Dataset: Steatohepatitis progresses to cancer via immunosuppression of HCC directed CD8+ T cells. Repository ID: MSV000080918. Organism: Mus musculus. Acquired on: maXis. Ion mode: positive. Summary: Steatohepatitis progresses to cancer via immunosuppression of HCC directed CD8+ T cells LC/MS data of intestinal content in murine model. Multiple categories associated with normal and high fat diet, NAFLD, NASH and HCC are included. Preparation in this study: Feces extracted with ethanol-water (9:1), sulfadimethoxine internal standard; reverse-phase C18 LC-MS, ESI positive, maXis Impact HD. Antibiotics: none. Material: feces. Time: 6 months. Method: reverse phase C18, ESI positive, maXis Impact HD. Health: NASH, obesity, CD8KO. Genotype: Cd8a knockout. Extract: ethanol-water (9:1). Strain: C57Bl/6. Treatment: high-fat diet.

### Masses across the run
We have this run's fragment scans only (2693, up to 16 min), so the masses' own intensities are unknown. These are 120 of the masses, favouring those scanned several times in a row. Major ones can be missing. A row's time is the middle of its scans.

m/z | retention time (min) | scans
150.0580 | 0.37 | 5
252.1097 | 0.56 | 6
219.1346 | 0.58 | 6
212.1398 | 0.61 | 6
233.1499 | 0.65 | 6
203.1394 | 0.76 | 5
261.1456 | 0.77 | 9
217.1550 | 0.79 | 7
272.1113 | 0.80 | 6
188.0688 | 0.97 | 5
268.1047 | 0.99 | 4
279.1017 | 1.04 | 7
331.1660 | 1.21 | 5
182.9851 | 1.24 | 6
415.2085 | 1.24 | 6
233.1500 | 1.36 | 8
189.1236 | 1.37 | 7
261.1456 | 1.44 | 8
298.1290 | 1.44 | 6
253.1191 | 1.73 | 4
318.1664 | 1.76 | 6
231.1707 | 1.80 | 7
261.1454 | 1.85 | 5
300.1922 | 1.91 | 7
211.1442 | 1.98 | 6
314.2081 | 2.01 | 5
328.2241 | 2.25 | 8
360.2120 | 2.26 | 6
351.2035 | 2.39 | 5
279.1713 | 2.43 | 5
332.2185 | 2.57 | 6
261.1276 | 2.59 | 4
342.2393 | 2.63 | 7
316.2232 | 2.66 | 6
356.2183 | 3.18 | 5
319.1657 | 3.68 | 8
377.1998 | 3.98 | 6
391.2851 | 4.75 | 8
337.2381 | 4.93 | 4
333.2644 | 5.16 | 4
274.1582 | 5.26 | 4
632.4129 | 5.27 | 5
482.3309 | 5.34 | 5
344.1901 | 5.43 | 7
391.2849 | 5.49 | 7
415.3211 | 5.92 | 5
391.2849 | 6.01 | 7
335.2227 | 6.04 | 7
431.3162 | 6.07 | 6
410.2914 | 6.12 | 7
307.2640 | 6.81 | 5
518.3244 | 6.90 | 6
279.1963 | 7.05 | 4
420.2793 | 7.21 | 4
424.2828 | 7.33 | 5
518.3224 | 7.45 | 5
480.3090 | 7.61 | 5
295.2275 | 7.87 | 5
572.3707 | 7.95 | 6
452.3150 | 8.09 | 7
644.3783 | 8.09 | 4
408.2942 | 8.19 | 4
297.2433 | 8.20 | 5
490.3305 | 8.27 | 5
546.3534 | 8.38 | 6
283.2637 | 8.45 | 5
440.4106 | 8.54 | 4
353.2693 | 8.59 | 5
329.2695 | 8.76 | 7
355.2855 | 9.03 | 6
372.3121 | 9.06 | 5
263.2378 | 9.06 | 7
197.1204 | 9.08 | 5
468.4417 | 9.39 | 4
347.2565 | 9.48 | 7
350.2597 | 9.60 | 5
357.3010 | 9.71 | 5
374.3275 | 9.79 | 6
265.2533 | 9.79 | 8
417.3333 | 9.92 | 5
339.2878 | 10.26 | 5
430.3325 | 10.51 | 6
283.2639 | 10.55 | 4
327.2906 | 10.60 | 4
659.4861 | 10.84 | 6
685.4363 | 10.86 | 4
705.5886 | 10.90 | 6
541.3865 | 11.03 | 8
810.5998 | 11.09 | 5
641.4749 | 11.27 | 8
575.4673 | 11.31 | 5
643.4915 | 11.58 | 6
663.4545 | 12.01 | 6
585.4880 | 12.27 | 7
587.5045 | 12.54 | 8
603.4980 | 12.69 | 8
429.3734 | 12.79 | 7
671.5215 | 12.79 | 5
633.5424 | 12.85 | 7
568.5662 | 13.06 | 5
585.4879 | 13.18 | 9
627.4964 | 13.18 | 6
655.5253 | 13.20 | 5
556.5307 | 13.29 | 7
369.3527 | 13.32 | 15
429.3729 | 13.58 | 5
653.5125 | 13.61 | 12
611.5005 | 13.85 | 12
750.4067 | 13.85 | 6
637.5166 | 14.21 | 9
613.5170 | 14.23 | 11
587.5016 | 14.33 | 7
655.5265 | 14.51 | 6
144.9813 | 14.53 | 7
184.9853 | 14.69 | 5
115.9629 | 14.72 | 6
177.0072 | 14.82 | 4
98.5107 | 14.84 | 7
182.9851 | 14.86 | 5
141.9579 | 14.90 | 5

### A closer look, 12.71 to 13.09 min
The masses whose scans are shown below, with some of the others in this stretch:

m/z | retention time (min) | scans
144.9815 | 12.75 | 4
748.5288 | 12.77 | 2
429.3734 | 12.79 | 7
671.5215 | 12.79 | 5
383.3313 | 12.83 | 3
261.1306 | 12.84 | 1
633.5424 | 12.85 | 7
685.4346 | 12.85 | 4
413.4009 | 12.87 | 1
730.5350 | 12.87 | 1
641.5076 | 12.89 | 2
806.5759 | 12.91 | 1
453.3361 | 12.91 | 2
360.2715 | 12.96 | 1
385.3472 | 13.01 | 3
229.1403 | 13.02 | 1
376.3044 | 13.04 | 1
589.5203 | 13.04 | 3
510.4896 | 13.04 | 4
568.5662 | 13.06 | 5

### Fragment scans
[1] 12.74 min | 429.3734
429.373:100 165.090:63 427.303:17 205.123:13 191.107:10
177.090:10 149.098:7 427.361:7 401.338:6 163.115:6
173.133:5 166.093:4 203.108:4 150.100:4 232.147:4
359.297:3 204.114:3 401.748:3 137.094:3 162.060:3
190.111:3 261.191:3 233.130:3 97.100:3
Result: The ion is C29H49O2+. This scan alone may not settle the call. (p = 0.95).
Peak formulas, by exact mass:
- 429.373 C29H49O2+ precursor
- 401.338 C27H45O2+ (C2H4 lost)
- 205.123 C13H17O2+
- 177.090 C11H13O2+
- 173.133 C13H17+
- 165.090 C10H13O2+

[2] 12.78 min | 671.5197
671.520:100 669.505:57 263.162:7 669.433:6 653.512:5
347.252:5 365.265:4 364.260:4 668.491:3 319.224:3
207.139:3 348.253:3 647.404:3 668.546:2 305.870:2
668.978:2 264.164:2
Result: Candidate ion formulas, none certain: C37H71N2O8+, score 0.14.

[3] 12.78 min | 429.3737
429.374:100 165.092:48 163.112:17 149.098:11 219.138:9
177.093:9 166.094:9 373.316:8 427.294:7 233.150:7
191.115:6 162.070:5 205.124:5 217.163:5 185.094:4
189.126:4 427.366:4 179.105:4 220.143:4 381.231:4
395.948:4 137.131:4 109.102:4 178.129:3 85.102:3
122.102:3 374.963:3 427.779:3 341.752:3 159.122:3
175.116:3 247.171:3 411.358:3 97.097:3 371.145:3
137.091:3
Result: The ion is C29H49O2+.

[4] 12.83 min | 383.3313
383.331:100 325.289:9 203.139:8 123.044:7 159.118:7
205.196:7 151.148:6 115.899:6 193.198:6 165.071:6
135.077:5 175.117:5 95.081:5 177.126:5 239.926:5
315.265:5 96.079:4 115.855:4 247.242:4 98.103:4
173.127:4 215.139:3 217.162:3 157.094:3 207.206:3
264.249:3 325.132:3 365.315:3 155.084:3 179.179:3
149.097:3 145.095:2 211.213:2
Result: Best ion formula, uncertain: C27H43O+.

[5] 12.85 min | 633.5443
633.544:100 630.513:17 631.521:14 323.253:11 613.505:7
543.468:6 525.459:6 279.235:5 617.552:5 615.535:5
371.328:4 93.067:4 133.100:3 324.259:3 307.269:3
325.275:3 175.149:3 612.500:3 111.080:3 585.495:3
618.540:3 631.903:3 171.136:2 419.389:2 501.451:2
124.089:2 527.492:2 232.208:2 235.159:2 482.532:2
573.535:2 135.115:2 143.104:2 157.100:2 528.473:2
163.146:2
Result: Best ion formula, uncertain: C40H73O5+.

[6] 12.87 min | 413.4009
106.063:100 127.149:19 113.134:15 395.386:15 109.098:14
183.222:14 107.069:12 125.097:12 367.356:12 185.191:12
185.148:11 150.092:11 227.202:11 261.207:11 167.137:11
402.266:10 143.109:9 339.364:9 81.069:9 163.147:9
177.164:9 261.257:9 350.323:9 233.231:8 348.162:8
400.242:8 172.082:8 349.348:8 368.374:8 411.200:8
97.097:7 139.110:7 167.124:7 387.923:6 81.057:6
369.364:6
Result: Best ion formula, uncertain: C26H53O3+.

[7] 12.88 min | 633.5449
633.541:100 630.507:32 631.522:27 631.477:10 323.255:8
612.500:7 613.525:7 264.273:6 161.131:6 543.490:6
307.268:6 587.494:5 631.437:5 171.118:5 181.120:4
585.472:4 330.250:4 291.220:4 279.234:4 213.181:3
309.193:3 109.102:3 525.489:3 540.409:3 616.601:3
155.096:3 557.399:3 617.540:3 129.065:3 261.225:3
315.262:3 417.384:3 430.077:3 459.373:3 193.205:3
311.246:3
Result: Small ions: 161.131 C12H17+.

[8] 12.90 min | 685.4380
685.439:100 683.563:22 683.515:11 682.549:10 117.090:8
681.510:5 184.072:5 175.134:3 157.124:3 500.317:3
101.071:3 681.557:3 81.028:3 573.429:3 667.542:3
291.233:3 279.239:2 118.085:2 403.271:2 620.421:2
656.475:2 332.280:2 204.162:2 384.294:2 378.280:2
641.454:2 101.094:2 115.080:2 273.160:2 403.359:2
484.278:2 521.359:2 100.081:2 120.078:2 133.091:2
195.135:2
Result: Small ions: 118.085 C5H12NO2+, 101.071 C4H9N2O+.

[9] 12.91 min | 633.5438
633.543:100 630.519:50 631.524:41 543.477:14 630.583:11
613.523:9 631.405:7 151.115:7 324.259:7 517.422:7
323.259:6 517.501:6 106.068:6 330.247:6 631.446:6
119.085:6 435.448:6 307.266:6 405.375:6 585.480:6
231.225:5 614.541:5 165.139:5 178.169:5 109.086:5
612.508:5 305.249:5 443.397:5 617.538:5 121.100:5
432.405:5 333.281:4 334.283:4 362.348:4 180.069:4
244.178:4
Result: Small ions: 165.139 C10H17N2+, 119.085 C9H11+.

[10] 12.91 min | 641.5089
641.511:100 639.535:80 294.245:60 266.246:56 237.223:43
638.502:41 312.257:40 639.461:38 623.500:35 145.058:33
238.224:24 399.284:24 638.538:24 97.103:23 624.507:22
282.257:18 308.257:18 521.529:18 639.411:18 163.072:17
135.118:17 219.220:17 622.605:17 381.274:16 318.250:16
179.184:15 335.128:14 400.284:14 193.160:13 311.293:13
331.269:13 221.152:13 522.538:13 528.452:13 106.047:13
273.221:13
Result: Best ion formula, uncertain: C36H69N2O7+.

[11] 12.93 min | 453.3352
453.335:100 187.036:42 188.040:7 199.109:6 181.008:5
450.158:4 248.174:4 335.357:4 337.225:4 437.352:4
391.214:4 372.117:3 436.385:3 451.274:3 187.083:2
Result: Best ion formula, uncertain: C30H45O3+. This scan alone may not settle the call.

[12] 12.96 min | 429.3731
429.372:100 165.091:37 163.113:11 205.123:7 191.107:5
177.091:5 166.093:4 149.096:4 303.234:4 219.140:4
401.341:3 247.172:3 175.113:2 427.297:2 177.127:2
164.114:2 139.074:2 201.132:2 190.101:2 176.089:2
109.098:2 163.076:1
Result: The ion is C29H49O2+. (p = 0.97). Likely class: Prenol lipids. This scan alone may not settle the call.
Chance of each structure for C29H48O2 [M+H]+:
- Cc1c(C)c2c(c(C)c1O)C=CC(C)(CCCC(C)CCCC(C)CCCC(C)C)O2: 0.24
- C=C(C)C(CCC(C)CCCC(C)C)CCC1(C)CCc2c(C)c(O)c(C)c(C)c2O1: 0.04
- something else: 0.72
Peak formulas, by exact mass:
- 429.372 C29H49O2+ precursor
- 401.341 C27H45O2+ (C2H4 lost)
- 191.107 C12H15O2+
- 177.127 C12H17O+
- 177.091 C11H13O2+
- 165.091 C10H13O2+
- 163.076 C10H11O2+
- 149.096 C10H13O+
- 139.074 C8H11O2+

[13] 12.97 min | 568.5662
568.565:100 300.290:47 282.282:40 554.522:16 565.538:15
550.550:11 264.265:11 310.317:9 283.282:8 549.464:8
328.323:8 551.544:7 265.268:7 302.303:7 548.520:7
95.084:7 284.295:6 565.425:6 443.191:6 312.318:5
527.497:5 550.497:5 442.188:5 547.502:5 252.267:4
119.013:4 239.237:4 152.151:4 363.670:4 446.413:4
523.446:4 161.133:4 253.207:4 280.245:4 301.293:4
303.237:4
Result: Best ion formula, uncertain: C36H74NO3+.

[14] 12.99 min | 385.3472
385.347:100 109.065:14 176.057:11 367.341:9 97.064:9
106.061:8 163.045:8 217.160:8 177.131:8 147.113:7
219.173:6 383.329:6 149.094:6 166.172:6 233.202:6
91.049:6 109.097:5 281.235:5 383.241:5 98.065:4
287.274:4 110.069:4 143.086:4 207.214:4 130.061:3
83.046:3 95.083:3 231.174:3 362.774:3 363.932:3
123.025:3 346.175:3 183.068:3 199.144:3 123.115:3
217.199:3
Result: Best ion formula, uncertain: C27H45O+.

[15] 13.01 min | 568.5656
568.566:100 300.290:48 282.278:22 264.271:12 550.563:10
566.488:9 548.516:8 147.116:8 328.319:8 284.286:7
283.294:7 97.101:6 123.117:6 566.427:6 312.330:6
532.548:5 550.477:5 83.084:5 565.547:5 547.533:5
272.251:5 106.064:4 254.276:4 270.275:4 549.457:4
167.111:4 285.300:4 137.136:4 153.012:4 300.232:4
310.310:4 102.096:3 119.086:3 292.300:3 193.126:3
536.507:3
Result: Best ion formula, uncertain: C36H74NO3+. (p = 0.57).
Peak formulas, by exact mass:
- 568.566 C36H74NO3+ precursor
- 328.319 C20H42NO2+
- 310.310 C20H40NO+
- 300.290 C18H38NO2+
- 292.300 C20H38N+
- 282.278 C18H36NO+
- 147.116 C11H15+
- 123.117 C9H15+
- 119.086 C9H11+
- 106.064 C7H8N+
- 97.101 C7H13+

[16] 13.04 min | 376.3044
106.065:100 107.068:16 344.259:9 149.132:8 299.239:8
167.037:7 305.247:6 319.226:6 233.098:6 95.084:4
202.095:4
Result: Small ions: 149.132 C11H17+, 106.065 C7H8N+. Candidate ion formulas, none certain: C20H42NO5+, score 0.17.

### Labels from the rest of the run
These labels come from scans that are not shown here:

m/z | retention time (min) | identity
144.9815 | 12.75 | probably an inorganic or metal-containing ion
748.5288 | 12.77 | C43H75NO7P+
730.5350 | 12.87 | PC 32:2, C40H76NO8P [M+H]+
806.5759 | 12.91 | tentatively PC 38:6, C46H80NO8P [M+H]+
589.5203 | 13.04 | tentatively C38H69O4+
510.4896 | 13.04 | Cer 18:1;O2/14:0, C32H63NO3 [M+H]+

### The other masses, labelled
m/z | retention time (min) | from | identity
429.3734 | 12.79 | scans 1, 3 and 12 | probably C29H49O2+
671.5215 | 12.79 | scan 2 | no label
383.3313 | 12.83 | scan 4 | tentatively C27H43O+
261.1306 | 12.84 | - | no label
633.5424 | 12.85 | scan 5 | tentatively C40H73O5+
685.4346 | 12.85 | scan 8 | no label
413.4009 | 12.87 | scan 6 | tentatively C26H53O3+
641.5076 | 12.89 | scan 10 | tentatively C36H69N2O7+
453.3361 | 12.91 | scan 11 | tentatively C30H45O3+
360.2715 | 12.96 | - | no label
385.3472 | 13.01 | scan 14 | tentatively C27H45O+
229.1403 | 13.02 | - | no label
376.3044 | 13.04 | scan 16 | no label
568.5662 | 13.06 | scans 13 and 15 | tentatively C36H74NO3+